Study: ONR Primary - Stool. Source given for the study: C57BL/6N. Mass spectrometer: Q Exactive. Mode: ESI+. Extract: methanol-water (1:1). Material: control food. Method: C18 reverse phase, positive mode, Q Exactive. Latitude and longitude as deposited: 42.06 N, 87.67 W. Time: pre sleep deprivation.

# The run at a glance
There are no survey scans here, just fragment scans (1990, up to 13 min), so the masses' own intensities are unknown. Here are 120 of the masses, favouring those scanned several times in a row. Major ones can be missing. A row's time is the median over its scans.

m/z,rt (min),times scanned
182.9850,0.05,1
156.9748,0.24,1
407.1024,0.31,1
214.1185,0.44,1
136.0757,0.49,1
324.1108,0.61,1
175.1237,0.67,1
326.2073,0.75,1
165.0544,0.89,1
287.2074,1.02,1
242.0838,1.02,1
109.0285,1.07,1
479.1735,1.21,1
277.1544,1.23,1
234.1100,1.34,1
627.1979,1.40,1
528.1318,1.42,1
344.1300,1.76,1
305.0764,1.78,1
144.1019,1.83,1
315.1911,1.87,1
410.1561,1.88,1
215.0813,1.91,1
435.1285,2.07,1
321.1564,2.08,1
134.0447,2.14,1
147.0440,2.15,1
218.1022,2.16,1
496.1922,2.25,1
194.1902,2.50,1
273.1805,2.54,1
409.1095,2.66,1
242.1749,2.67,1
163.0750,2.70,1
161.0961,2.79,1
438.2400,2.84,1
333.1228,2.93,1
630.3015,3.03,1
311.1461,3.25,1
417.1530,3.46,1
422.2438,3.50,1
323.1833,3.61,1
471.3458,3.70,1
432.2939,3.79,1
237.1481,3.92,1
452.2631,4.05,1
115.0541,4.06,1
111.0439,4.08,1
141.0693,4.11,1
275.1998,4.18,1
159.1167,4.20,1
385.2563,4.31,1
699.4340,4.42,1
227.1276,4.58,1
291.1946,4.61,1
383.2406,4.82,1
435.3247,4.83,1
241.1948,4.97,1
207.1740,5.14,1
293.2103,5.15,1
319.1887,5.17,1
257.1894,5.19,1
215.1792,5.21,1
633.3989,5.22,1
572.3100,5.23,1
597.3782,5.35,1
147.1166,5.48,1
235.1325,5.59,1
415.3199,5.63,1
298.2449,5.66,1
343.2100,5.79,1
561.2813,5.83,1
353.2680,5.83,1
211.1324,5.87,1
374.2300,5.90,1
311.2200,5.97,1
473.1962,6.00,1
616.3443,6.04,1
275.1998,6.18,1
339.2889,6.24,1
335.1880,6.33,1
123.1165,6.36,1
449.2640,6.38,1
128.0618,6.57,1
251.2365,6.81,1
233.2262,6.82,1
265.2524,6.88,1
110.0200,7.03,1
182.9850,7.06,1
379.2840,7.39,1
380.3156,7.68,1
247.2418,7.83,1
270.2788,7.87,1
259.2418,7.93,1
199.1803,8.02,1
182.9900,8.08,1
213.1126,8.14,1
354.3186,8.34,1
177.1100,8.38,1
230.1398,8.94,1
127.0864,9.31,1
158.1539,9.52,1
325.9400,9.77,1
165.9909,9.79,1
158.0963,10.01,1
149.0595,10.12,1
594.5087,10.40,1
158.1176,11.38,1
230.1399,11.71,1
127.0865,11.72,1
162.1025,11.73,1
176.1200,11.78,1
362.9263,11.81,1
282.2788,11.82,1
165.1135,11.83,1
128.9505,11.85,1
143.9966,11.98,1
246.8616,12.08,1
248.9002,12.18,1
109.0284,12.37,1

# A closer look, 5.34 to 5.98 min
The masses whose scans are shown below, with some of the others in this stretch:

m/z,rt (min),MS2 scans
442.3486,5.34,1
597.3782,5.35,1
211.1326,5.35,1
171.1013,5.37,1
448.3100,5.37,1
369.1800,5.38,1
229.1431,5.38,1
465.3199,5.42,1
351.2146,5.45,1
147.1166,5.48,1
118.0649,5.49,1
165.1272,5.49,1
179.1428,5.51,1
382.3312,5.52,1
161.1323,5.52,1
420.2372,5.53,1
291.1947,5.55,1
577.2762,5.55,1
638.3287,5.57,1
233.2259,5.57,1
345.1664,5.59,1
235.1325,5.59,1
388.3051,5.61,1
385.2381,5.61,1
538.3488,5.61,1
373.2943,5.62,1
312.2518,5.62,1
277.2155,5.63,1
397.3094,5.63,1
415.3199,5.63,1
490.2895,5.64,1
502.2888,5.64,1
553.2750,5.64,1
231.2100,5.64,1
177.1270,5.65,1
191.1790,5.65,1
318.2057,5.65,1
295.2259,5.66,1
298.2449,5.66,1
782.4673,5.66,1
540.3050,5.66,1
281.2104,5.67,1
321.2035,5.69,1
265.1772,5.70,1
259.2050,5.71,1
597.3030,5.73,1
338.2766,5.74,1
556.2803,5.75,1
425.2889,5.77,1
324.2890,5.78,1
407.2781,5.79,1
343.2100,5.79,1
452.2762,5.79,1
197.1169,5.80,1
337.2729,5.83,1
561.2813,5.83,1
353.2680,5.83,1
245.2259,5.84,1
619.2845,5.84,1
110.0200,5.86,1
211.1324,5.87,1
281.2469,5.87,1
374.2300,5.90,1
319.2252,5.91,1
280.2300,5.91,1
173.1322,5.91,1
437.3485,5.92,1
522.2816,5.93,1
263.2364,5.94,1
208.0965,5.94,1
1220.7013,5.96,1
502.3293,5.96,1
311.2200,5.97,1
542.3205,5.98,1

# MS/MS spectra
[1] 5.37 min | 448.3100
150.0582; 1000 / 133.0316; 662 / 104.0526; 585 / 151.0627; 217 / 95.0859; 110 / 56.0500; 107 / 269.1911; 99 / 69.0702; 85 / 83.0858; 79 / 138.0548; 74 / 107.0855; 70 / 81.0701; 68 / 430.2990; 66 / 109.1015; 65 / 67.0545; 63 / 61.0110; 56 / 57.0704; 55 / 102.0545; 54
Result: Fragments with one fitting formula: 138.0548 C7H8NO2+, 109.1015 C8H13+, 107.0855 C8H11+, 102.0545 C4H8NO2+, 95.0859 C7H11+, 83.0858 C6H11+, 81.0701 C6H9+, 69.0702 C5H9+, 67.0545 C5H7+, 57.0704 C4H9+, 56.0500 C3H6N+. Candidate ion formulas, none certain: C23H46NO5S+, score 0.21. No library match.

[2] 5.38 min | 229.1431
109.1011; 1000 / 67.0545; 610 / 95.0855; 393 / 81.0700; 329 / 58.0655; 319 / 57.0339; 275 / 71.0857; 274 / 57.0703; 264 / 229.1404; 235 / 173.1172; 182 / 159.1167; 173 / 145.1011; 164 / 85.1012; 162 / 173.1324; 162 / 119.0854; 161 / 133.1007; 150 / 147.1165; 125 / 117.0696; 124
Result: Tentative composition C12H21O4+.
Peak formulas, by exact mass:
- 57.0339 C3H5O+ loss of C9H16O3
- 57.0703 C4H9+ loss of C8H12O4
- 67.0545 C5H7+ loss of C7H14O4
- 71.0857 C5H11+ loss of C7H10O4
- 81.0700 C6H9+ loss of C6H12O4
- 85.1012 C6H13+ loss of C6H8O4
- 95.0855 C7H11+ loss of C5H10O4
- 109.1011 C8H13+ loss of C4H8O4
- 117.0696 C9H9+
- 119.0854 C9H11+
- 133.1007 C10H13+
- 145.1011 C11H13+
- 147.1165 C11H15+
- 173.1172 C9H17O3+ loss of C3H4O

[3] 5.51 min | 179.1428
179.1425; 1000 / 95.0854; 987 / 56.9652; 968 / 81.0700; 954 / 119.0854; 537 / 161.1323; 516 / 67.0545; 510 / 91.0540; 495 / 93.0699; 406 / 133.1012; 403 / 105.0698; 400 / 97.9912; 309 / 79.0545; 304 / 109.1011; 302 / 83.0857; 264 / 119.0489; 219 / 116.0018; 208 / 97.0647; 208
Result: The ion is C12H19O+.
Structure candidates for C12H18O [M+H]+, most likely first:
- 2-cyclohexylidenecyclohexan-1-one, O=C1CCCCC1=C1CCCCC1, p=0.22
- dodeca-2,4,6-trienal, CCCCCC=CC=CC=CC=O, p=0.05
- not listed, p=0.73
Peak formulas, by exact mass:
- 67.0545 C5H7+ loss of C7H12O
- 79.0545 C6H7+ loss of C6H12O
- 81.0700 C6H9+ loss of C6H10O
- 83.0857 C6H11+ loss of C6H8O
- 91.0540 C7H7+ loss of C5H12O
- 93.0699 C7H9+ loss of C5H10O
- 95.0854 C7H11+ loss of C5H8O
- 97.0647 C6H9O+ loss of C6H10
- 105.0698 C8H9+ loss of C4H10O
- 109.1011 C8H13+ loss of C4H6O
- 119.0854 C9H11+ loss of C3H8O
- 133.1012 C10H13+ loss of C2H6O
- 161.1323 C12H17+ loss of H2O
- 179.1425 C12H19O+ (precursor)

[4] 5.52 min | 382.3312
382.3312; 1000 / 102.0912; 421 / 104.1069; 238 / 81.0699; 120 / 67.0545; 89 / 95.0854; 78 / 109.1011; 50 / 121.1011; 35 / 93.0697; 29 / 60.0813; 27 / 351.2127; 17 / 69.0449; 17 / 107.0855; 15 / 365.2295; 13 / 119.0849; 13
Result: The ion is C23H44NO3+. Likely class: Fatty Acyls.
Peak formulas, by exact mass:
- 60.0813 C3H10N+
- 67.0545 C5H7+
- 81.0699 C6H9+
- 93.0697 C7H9+
- 95.0854 C7H11+
- 102.0912 C5H12NO+
- 104.1069 C5H14NO+
- 109.1011 C8H13+
- 121.1011 C9H13+
- 382.3312 C23H44NO3+ (precursor)

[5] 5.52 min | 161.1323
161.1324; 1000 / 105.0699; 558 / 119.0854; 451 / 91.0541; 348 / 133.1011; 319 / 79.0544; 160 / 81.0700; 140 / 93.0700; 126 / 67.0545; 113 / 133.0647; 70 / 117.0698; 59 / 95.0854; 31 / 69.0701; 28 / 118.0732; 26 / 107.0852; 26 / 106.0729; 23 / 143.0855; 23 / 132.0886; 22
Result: The ion is C12H17+. May be an in-source fragment.
Peak formulas, by exact mass:
- 67.0545 C5H7+ loss of C7H10
- 69.0701 C5H9+ loss of C7H8
- 79.0544 C6H7+ loss of C6H10
- 81.0700 C6H9+ loss of C6H8
- 91.0541 C7H7+ loss of C5H10
- 93.0700 C7H9+ loss of C5H8
- 95.0854 C7H11+ loss of C5H6
- 105.0699 C8H9+ loss of C4H8
- 107.0852 C8H11+ loss of C4H6
- 117.0698 C9H9+ loss of C3H8
- 119.0854 C9H11+ loss of C3H6
- 133.1011 C10H13+ loss of C2H4
- 161.1324 C12H17+ (precursor)

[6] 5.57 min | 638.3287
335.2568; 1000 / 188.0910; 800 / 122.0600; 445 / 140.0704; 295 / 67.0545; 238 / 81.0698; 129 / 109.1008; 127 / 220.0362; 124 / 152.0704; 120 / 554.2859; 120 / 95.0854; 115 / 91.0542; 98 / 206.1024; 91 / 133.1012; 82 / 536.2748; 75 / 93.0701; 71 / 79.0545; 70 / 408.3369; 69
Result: Tentatively Hexosyl LPE 18:3, CCC=CCC=CCC=CCCCCCCCC(=O)OC(CO)COP(=O)(O)OCCNC1OC(CO)C(O)C(O)C1O or a related isomer (C29H52NO12P, [M+H]+).
Peak formulas, by exact mass:
- 67.0545 C5H7+
- 79.0545 C6H7+
- 81.0698 C6H9+
- 91.0542 C7H7+
- 93.0701 C7H9+
- 95.0854 C7H11+
- 109.1008 C8H13+
- 122.0600 C7H8NO+
- 133.1012 C10H13+
- 140.0704 C7H10NO2+
- 152.0704 C8H10NO2+
- 188.0910 C8H14NO4+
- 206.1024 C8H16NO5+
- 220.0362 C7H11NO5P+
- 335.2568 C21H35O3+
- 536.2748 C28H43NO7P+
- 554.2859 C28H45NO8P+

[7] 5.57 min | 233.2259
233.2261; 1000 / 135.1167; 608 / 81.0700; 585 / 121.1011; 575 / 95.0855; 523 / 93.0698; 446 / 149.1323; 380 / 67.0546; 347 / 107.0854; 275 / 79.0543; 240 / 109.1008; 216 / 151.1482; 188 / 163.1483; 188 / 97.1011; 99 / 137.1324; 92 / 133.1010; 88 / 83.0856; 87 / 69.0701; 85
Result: The ion is C17H29+.
Peak formulas, by exact mass:
- 67.0546 C5H7+ loss of C12H22
- 69.0701 C5H9+ loss of C12H20
- 79.0543 C6H7+ loss of C11H22
- 81.0700 C6H9+ loss of C11H20
- 83.0856 C6H11+ loss of C11H18
- 93.0698 C7H9+ loss of C10H20
- 95.0855 C7H11+ loss of C10H18
- 97.1011 C7H13+ loss of C10H16
- 107.0854 C8H11+ loss of C9H18
- 109.1008 C8H13+ loss of C9H16
- 121.1011 C9H13+ loss of C8H16
- 133.1010 C10H13+ loss of C7H16
- 135.1167 C10H15+ loss of C7H14
- 137.1324 C10H17+ loss of C7H12
- 149.1323 C11H17+ loss of C6H12
- 151.1482 C11H19+ loss of C6H10
- 163.1483 C12H19+ loss of C5H10
- 233.2261 C17H29+ (precursor)

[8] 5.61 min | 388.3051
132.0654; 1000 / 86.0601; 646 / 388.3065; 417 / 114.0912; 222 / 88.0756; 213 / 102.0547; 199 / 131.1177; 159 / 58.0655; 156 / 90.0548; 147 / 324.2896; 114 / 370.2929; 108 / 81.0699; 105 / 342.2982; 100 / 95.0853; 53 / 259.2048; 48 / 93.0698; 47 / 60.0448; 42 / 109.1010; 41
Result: Ion C21H42NO5+, likely [M+H]+ of C21H41NO5; structure open.
Peak formulas, by exact mass:
- 58.0655 C3H8N+
- 60.0448 C2H6NO+
- 81.0699 C6H9+
- 86.0601 C4H8NO+
- 88.0756 C4H10NO+
- 90.0548 C3H8NO2+
- 93.0698 C7H9+
- 95.0853 C7H11+
- 102.0547 C4H8NO2+
- 109.1010 C8H13+
- 114.0912 C6H12NO+
- 132.0654 C5H10NO3+
- 259.2048 C18H27O+
- 324.2896 C20H38NO2+ loss of CH2O2 + H2O
- 388.3065 C21H42NO5+ (precursor)

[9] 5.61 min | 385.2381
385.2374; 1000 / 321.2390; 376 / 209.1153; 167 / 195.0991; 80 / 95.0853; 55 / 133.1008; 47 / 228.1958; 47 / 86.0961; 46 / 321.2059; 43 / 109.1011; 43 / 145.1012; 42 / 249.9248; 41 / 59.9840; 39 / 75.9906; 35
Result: Fragments with one fitting formula: 145.1012 C11H13+, 133.1008 C10H13+, 109.1011 C8H13+, 95.0853 C7H11+, 86.0961 C5H12N+. No confident formula. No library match.

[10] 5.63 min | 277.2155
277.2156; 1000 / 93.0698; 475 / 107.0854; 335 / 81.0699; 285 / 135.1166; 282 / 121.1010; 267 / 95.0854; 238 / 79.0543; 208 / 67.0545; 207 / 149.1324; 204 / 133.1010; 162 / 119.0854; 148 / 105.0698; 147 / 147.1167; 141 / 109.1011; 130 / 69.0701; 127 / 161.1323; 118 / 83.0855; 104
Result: The ion is C18H29O2+. May be an in-source fragment.
Peak formulas, by exact mass:
- 67.0545 C5H7+
- 69.0701 C5H9+
- 79.0543 C6H7+ loss of C12H22O2
- 81.0699 C6H9+ loss of C12H20O2
- 83.0855 C6H11+ loss of C12H18O2
- 93.0698 C7H9+ loss of C11H20O2
- 95.0854 C7H11+ loss of C11H18O2
- 105.0698 C8H9+ loss of C10H20O2
- 107.0854 C8H11+ loss of C10H18O2
- 109.1011 C8H13+ loss of C10H16O2
- 119.0854 C9H11+ loss of C9H18O2
- 121.1010 C9H13+ loss of C9H16O2
- 133.1010 C10H13+ loss of C8H16O2
- 135.1166 C10H15+ loss of C8H14O2
- 147.1167 C11H15+ loss of C7H14O2
- 149.1324 C11H17+ loss of C7H12O2
- 161.1323 C12H17+ loss of C6H12O2
- 277.2156 C18H29O2+ (precursor)

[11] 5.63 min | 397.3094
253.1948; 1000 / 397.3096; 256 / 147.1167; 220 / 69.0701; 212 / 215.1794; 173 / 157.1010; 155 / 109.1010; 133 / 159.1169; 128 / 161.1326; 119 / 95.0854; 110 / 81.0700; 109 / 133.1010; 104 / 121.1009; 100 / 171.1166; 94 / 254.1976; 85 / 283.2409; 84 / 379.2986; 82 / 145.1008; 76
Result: The ion is C27H41O2+.
Peak formulas, by exact mass:
- 69.0701 C5H9+
- 81.0700 C6H9+
- 95.0854 C7H11+
- 109.1010 C8H13+
- 121.1009 C9H13+
- 133.1010 C10H13+
- 145.1008 C11H13+
- 147.1167 C11H15+
- 157.1010 C12H13+
- 159.1169 C12H15+
- 161.1326 C12H17+
- 171.1166 C13H15+
- 215.1794 C16H23+ loss of C11H18O2
- 253.1948 C19H25+ loss of C8H16O2
- 283.2409 C21H31+ loss of C6H10O2
- 379.2986 C27H39O+ loss of H2O
- 397.3096 C27H41O2+ (precursor)

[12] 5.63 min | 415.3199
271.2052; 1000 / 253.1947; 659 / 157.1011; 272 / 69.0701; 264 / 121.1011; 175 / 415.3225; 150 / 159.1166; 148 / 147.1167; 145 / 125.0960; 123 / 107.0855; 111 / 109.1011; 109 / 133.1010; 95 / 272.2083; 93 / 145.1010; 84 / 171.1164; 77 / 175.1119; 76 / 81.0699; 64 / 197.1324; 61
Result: [M+H]+, C27H42O3, CC1CCC2(OC1)OC1CC3C4CC=C5CC(O)CCC5(C)C4CCC3(C)C1C2C, diosgenin [level 2].
Peak formulas, by exact mass:
- 69.0701 C5H9+
- 107.0855 C8H11+
- 109.1011 C8H13+
- 121.1011 C9H13+
- 133.1010 C10H13+
- 145.1010 C11H13+
- 147.1167 C11H15+
- 157.1011 C12H13+
- 159.1166 C12H15+
- 171.1164 C13H15+
- 175.1119 C12H15O+
- 197.1324 C15H17+
- 253.1947 C19H25+ loss of C8H18O3
- 271.2052 C19H27O+ loss of C8H16O2
- 415.3225 C27H43O3+ (precursor)

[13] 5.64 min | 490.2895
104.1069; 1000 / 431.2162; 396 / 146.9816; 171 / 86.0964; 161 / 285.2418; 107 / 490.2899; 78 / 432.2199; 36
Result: Lipid LPC 14:0 (C22H46NO7P, [M+Na]+), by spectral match.
Peak formulas, by exact mass:
- 86.0964 C5H12N+
- 104.1069 C5H14NO+
- 146.9816 C2H5NaO4P+
- 285.2418 C17H33O3+
- 431.2162 C19H37NaO7P+ loss of C3H9N
- 490.2899 C22H46NNaO7P+ (precursor)

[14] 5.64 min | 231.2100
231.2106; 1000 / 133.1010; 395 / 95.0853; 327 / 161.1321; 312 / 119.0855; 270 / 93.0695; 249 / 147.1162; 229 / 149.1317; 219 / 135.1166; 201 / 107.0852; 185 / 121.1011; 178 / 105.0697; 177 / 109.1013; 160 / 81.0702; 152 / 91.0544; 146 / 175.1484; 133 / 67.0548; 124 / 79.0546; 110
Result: The ion is C17H27+.
Peak formulas, by exact mass:
- 67.0548 C5H7+ loss of C12H20
- 79.0546 C6H7+ loss of C11H20
- 81.0702 C6H9+ loss of C11H18
- 91.0544 C7H7+ loss of C10H20
- 93.0695 C7H9+ loss of C10H18
- 95.0853 C7H11+ loss of C10H16
- 105.0697 C8H9+ loss of C9H18
- 107.0852 C8H11+ loss of C9H16
- 109.1013 C8H13+ loss of C9H14
- 119.0855 C9H11+ loss of C8H16
- 121.1011 C9H13+ loss of C8H14
- 133.1010 C10H13+ loss of C7H14
- 135.1166 C10H15+ loss of C7H12
- 147.1162 C11H15+ loss of C6H12
- 149.1317 C11H17+ loss of C6H10
- 161.1321 C12H17+ loss of C5H10
- 175.1484 C13H19+ loss of C4H8
- 231.2106 C17H27+ (precursor)

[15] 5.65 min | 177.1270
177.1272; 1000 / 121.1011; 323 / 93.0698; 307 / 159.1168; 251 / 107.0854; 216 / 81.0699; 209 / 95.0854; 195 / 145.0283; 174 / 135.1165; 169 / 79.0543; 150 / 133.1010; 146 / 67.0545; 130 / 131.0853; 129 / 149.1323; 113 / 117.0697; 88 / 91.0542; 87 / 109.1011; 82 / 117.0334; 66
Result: The ion is C12H17O+.
Peak formulas, by exact mass:
- 67.0545 C5H7+ loss of C7H10O
- 79.0543 C6H7+ loss of C6H10O
- 81.0699 C6H9+ loss of C6H8O
- 91.0542 C7H7+ loss of C5H10O
- 93.0698 C7H9+ loss of C5H8O
- 95.0854 C7H11+ loss of C5H6O
- 107.0854 C8H11+ loss of C4H6O
- 109.1011 C8H13+ loss of C4H4O
- 117.0697 C9H9+ loss of C3H8O
- 121.1011 C9H13+ loss of C3H4O
- 131.0853 C10H11+ loss of C2H6O
- 133.1010 C10H13+ loss of C2H4O
- 135.1165 C10H15+ loss of C2H2O
- 149.1323 C11H17+ loss of CO
- 159.1168 C12H15+ loss of H2O
- 177.1272 C12H17O+ (precursor)

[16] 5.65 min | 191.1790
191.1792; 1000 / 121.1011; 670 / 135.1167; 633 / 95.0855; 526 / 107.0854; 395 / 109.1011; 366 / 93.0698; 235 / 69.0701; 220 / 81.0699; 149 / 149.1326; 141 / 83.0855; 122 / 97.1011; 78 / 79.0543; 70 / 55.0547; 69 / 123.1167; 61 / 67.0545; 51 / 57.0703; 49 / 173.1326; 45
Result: The ion is C14H23+.
Peak formulas, by exact mass:
- 55.0547 C4H7+ loss of C10H16
- 57.0703 C4H9+ loss of C10H14
- 67.0545 C5H7+ loss of C9H16
- 69.0701 C5H9+ loss of C9H14
- 79.0543 C6H7+ loss of C8H16
- 81.0699 C6H9+ loss of C8H14
- 83.0855 C6H11+ loss of C8H12
- 93.0698 C7H9+ loss of C7H14
- 95.0855 C7H11+ loss of C7H12
- 97.1011 C7H13+ loss of C7H10
- 107.0854 C8H11+ loss of C6H12
- 109.1011 C8H13+ loss of C6H10
- 121.1011 C9H13+ loss of C5H10
- 123.1167 C9H15+ loss of C5H8
- 135.1167 C10H15+ loss of C4H8
- 149.1326 C11H17+ loss of C3H6
- 191.1792 C14H23+ (precursor)

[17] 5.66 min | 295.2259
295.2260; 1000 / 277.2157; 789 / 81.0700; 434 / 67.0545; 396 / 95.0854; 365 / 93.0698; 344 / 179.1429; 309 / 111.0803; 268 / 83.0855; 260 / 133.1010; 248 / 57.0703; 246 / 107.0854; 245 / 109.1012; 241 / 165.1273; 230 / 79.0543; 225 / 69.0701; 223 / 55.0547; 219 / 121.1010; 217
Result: The ion is C18H31O3+.
Peak formulas, by exact mass:
- 55.0547 C4H7+
- 57.0703 C4H9+
- 67.0545 C5H7+
- 69.0701 C5H9+
- 79.0543 C6H7+
- 81.0700 C6H9+
- 83.0855 C6H11+
- 93.0698 C7H9+
- 95.0854 C7H11+
- 107.0854 C8H11+ loss of C10H20O3
- 109.1012 C8H13+ loss of C10H18O3
- 111.0803 C7H11O+ loss of C11H20O2
- 121.1010 C9H13+ loss of C9H18O3
- 133.1010 C10H13+ loss of C8H18O3
- 165.1273 C11H17O+ loss of C7H14O2
- 179.1429 C12H19O+ loss of C6H12O2
- 277.2157 C18H29O2+ loss of H2O
- 295.2260 C18H31O3+ (precursor)

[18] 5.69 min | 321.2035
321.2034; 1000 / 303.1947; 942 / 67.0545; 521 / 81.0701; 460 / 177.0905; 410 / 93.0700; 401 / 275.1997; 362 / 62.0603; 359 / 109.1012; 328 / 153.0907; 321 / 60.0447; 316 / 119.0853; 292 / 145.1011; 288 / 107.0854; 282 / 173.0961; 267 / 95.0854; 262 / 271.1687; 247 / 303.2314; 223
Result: Fragments with one fitting formula: 119.0853 C9H11+, 109.1012 C8H13+, 107.0854 C8H11+, 95.0854 C7H11+, 93.0700 C7H9+, 81.0701 C6H9+, 67.0545 C5H7+, 62.0603 C2H8NO+, 60.0447 C2H6NO+. No confident formula. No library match.

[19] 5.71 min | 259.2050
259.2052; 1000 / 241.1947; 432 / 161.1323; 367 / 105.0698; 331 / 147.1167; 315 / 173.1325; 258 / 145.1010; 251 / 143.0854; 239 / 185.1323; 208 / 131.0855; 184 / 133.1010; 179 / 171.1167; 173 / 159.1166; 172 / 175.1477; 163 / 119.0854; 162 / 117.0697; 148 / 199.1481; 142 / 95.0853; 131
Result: The ion is C18H27O+. Likely class: Fatty Acyls.
Peak formulas, by exact mass:
- 95.0853 C7H11+ loss of C11H16O
- 105.0698 C8H9+ loss of C10H18O
- 117.0697 C9H9+ loss of C9H18O
- 119.0854 C9H11+ loss of C9H16O
- 131.0855 C10H11+ loss of C8H16O
- 133.1010 C10H13+ loss of C8H14O
- 143.0854 C11H11+ loss of C7H16O
- 145.1010 C11H13+ loss of C7H14O
- 147.1167 C11H15+ loss of C7H12O
- 159.1166 C12H15+ loss of C6H12O
- 161.1323 C12H17+ loss of C6H10O
- 171.1167 C13H15+ loss of C5H12O
- 173.1325 C13H17+ loss of C5H10O
- 175.1477 C13H19+ loss of C5H8O
- 185.1323 C14H17+ loss of C4H10O
- 199.1481 C15H19+ loss of C3H8O
- 241.1947 C18H25+ loss of H2O
- 259.2052 C18H27O+ (precursor)

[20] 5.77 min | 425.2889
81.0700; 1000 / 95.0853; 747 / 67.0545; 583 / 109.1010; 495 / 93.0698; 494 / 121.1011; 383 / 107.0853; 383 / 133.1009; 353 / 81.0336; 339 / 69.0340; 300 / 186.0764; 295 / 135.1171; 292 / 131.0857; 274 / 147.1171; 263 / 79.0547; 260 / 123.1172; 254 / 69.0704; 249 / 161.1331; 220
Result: Fragments with one fitting formula: 161.1331 C12H17+, 147.1171 C11H15+, 135.1171 C10H15+, 133.1009 C10H13+, 131.0857 C10H11+, 123.1172 C9H15+, 121.1011 C9H13+, 109.1010 C8H13+, 107.0853 C8H11+, 95.0853 C7H11+, 93.0698 C7H9+, 81.0700 C6H9+, 81.0336 C5H5O+, 79.0547 C6H7+, 69.0704 C5H9+, 69.0340 C4H5O+, 67.0545 C5H7+. No confident formula. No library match.

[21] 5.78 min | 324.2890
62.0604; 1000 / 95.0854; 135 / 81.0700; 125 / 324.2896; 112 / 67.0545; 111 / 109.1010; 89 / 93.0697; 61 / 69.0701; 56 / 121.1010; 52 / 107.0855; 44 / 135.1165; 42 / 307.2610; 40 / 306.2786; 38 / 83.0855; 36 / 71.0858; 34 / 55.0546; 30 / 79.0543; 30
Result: [M+H]+ of NAE 18:2, C20H37NO2.
Peak formulas, by exact mass:
- 62.0604 C2H8NO+
- 67.0545 C5H7+
- 69.0701 C5H9+
- 81.0700 C6H9+
- 93.0697 C7H9+
- 95.0854 C7H11+
- 107.0855 C8H11+
- 109.1010 C8H13+
- 121.1010 C9H13+
- 135.1165 C10H15+ loss of C10H23NO2
- 324.2896 C20H38NO2+ (precursor)

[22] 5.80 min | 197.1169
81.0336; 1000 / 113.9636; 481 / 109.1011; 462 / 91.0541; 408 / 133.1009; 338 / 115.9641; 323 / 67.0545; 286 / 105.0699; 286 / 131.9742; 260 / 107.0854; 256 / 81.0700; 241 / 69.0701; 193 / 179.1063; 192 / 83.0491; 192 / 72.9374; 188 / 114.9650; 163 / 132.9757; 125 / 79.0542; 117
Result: The ion is C11H17O3+.
Structure candidates for C11H16O3 [M+H]+, most likely first:
- 7-(furan-2-yl)heptanoic acid, O=C(O)CCCCCCc1ccco1 (in silico), p=0.12
- not listed, p=0.88
Peak formulas, by exact mass:
- 67.0545 C5H7+ loss of C6H10O3
- 69.0701 C5H9+ loss of C6H8O3
- 79.0542 C6H7+ loss of C5H10O3
- 81.0336 C5H5O+ loss of C6H12O2
- 81.0700 C6H9+ loss of C5H8O3
- 83.0491 C5H7O+ loss of C6H10O2
- 91.0541 C7H7+ loss of C4H10O3
- 105.0699 C8H9+ loss of C3H8O3
- 107.0854 C8H11+ loss of C3H6O3
- 109.1011 C8H13+ loss of C3H4O3
- 133.1009 C10H13+ loss of CH2O2 + H2O
- 179.1063 C11H15O2+ loss of H2O

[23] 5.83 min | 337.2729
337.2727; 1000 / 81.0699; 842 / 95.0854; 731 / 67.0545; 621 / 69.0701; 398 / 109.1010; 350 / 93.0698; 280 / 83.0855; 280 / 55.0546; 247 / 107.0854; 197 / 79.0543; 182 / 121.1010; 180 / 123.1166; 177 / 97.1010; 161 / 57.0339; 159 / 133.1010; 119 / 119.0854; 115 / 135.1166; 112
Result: The ion is C21H37O3+.
Peak formulas, by exact mass:
- 55.0546 C4H7+
- 57.0339 C3H5O+
- 67.0545 C5H7+
- 69.0701 C5H9+
- 79.0543 C6H7+
- 81.0699 C6H9+
- 83.0855 C6H11+
- 93.0698 C7H9+
- 95.0854 C7H11+
- 97.1010 C7H13+
- 107.0854 C8H11+
- 109.1010 C8H13+
- 119.0854 C9H11+
- 121.1010 C9H13+
- 123.1166 C9H15+
- 133.1010 C10H13+
- 135.1166 C10H15+
- 337.2727 C21H37O3+ (precursor)

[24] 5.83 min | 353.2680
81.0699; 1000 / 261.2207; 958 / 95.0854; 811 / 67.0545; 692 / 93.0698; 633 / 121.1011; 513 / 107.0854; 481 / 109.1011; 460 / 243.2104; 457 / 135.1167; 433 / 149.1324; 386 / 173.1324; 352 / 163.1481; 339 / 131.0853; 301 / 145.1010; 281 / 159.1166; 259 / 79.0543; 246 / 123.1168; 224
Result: [M+H]+ of MG 18:3, C21H36O4.
Peak formulas, by exact mass:
- 67.0545 C5H7+
- 79.0543 C6H7+
- 81.0699 C6H9+
- 93.0698 C7H9+
- 95.0854 C7H11+
- 107.0854 C8H11+
- 109.1011 C8H13+
- 121.1011 C9H13+
- 123.1168 C9H15+
- 131.0853 C10H11+
- 135.1167 C10H15+
- 145.1010 C11H13+
- 149.1324 C11H17+
- 159.1166 C12H15+
- 163.1481 C12H19+ loss of C9H18O4
- 173.1324 C13H17+
- 243.2104 C18H27+
- 261.2207 C18H29O+ loss of C3H8O3

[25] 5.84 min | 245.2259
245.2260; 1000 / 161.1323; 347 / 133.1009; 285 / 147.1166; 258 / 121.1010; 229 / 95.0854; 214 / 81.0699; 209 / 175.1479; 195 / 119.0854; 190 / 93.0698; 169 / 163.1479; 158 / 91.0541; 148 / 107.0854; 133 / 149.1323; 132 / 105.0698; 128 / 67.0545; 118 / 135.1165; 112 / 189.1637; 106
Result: The ion is C18H29+.
Peak formulas, by exact mass:
- 67.0545 C5H7+ loss of C13H22
- 81.0699 C6H9+ loss of C12H20
- 91.0541 C7H7+ loss of C11H22
- 93.0698 C7H9+ loss of C11H20
- 95.0854 C7H11+ loss of C11H18
- 105.0698 C8H9+ loss of C10H20
- 107.0854 C8H11+ loss of C10H18
- 119.0854 C9H11+ loss of C9H18
- 121.1010 C9H13+ loss of C9H16
- 133.1009 C10H13+ loss of C8H16
- 135.1165 C10H15+ loss of C8H14
- 147.1166 C11H15+ loss of C7H14
- 149.1323 C11H17+ loss of C7H12
- 161.1323 C12H17+ loss of C6H12
- 163.1479 C12H19+ loss of C6H10
- 175.1479 C13H19+ loss of C5H10
- 189.1637 C14H21+ loss of C4H8
- 245.2260 C18H29+ (precursor)

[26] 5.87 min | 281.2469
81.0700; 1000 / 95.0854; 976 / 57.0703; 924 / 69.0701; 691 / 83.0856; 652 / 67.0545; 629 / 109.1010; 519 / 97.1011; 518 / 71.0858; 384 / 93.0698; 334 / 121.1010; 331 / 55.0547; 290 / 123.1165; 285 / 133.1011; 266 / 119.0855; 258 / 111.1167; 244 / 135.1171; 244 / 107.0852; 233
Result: The ion is C18H33O2+.
Peak formulas, by exact mass:
- 55.0547 C4H7+
- 57.0703 C4H9+
- 67.0545 C5H7+
- 69.0701 C5H9+
- 71.0858 C5H11+
- 81.0700 C6H9+
- 83.0856 C6H11+ loss of C12H22O2
- 93.0698 C7H9+ loss of C11H24O2
- 95.0854 C7H11+ loss of C11H22O2
- 97.1011 C7H13+ loss of C11H20O2
- 107.0852 C8H11+ loss of C10H22O2
- 109.1010 C8H13+ loss of C10H20O2
- 111.1167 C8H15+ loss of C10H18O2
- 119.0855 C9H11+
- 121.1010 C9H13+ loss of C9H20O2
- 123.1165 C9H15+ loss of C9H18O2
- 133.1011 C10H13+
- 135.1171 C10H15+ loss of C8H18O2

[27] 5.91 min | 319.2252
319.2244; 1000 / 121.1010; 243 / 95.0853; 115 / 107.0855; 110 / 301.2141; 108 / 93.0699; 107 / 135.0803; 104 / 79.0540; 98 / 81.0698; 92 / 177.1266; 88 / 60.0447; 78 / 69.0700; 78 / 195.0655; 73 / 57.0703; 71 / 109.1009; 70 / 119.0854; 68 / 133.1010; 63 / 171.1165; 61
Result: Neutral losses: H2O to 301.2141. Fragments with one fitting formula: 171.1165 C13H15+, 135.0803 C9H11O+, 133.1010 C10H13+, 121.1010 C9H13+, 119.0854 C9H11+, 109.1009 C8H13+, 107.0855 C8H11+, 95.0853 C7H11+, 93.0699 C7H9+, 81.0698 C6H9+, 79.0540 C6H7+, 69.0700 C5H9+, 60.0447 C2H6NO+, 57.0703 C4H9+. No confident formula. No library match.

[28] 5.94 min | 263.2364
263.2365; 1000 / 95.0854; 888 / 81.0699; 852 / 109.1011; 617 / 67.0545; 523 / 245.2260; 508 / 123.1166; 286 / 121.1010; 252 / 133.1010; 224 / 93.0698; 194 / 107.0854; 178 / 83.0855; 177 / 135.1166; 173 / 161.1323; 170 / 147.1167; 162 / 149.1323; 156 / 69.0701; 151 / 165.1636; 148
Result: The ion is C18H31O+.
Peak formulas, by exact mass:
- 67.0545 C5H7+ loss of C13H24O
- 69.0701 C5H9+ loss of C13H22O
- 81.0699 C6H9+ loss of C12H22O
- 83.0855 C6H11+ loss of C12H20O
- 93.0698 C7H9+ loss of C11H22O
- 95.0854 C7H11+ loss of C11H20O
- 107.0854 C8H11+ loss of C10H20O
- 109.1011 C8H13+ loss of C10H18O
- 121.1010 C9H13+ loss of C9H18O
- 123.1166 C9H15+ loss of C9H16O
- 133.1010 C10H13+ loss of C8H18O
- 135.1166 C10H15+ loss of C8H16O
- 147.1167 C11H15+ loss of C7H16O
- 149.1323 C11H17+ loss of C7H14O
- 161.1323 C12H17+ loss of C6H14O
- 165.1636 C12H21+ loss of C6H10O
- 245.2260 C18H29+ loss of H2O
- 263.2365 C18H31O+ (precursor)

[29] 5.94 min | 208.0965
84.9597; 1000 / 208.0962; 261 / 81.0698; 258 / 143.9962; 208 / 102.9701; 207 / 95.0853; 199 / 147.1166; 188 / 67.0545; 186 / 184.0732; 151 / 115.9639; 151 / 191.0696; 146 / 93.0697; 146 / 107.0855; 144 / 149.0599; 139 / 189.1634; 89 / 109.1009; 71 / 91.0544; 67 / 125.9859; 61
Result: The ion is C11H14NO3+. Much of the strong signal is not assigned to this ion.

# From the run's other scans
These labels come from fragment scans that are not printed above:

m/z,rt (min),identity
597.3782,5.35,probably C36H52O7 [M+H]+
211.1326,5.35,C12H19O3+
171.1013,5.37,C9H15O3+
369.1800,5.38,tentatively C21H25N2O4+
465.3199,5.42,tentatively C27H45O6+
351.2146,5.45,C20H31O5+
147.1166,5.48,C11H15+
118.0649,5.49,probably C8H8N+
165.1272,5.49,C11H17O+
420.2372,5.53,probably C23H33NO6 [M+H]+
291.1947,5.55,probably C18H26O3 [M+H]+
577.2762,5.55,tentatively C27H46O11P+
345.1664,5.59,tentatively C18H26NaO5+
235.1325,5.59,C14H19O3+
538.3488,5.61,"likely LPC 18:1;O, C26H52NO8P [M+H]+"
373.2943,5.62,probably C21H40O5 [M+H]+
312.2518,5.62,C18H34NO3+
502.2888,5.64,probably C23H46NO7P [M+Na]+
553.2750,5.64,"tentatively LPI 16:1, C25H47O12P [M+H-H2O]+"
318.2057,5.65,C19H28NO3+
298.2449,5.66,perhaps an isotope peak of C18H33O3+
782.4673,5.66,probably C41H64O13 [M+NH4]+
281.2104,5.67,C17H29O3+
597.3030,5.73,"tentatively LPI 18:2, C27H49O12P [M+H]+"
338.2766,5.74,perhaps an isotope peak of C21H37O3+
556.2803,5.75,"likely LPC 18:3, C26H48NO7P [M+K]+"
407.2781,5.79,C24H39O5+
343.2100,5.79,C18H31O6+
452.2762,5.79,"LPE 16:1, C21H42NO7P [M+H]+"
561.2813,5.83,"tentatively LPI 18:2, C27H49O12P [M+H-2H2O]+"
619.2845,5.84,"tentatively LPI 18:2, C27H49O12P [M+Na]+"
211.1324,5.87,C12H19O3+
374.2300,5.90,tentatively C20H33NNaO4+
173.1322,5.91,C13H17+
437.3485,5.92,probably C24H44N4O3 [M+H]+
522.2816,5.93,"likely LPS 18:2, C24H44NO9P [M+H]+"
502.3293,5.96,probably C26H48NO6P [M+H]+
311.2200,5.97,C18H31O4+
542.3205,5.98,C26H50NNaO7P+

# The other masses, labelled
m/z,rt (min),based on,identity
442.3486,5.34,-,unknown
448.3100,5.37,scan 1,unknown
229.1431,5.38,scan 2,tentatively C12H21O4+
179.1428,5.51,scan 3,C12H19O+
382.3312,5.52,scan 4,C23H44NO3+
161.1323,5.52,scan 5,C12H17+
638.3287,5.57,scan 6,"tentatively Hexosyl LPE 18:3 or an isomer, C29H52NO12P [M+H]+"
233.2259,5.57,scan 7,C17H29+
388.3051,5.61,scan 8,probably C21H41NO5 [M+H]+
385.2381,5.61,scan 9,unknown
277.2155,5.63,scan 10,C18H29O2+
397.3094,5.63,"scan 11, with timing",probably [M+H-H2O]+ of the molecule that gives 415.3199 (putatively diosgenin)
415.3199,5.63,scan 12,"putatively diosgenin, C27H42O3 [M+H]+"
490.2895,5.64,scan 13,"putatively LPC 14:0, C22H46NO7P [M+Na]+"
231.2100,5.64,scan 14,C17H27+
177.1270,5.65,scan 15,C12H17O+
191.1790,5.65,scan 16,C14H23+
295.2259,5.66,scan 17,C18H31O3+
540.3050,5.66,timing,probably [M+Na]+ of the molecule that gives 556.2803 (likely LPC 18:3)
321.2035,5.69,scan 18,unknown
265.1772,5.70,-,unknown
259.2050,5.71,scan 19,C18H27O+
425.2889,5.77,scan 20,unknown
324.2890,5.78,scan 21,"NAE 18:2, C20H37NO2 [M+H]+"
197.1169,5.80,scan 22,C11H17O3+
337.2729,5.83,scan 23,C21H37O3+
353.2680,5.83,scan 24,"MG 18:3, C21H36O4 [M+H]+"
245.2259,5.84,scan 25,C18H29+
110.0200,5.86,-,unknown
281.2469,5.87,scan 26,C18H33O2+
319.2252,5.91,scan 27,unknown
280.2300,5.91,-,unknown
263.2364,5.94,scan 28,C18H31O+
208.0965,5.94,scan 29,probably C11H14NO3+ (the spectrum may be mixed)
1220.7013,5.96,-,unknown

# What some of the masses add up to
- At 5.63 min, 2 masses probably come from one molecule, putatively diosgenin (C27H42O3): 415.3199 [M+H]+ and 397.3094 [M+H-H2O]+.
- At 5.75 min, 2 masses probably come from one molecule, likely LPC 18:3 (C26H48NO7P): 556.2803 [M+K]+ and 540.3050 [M+Na]+.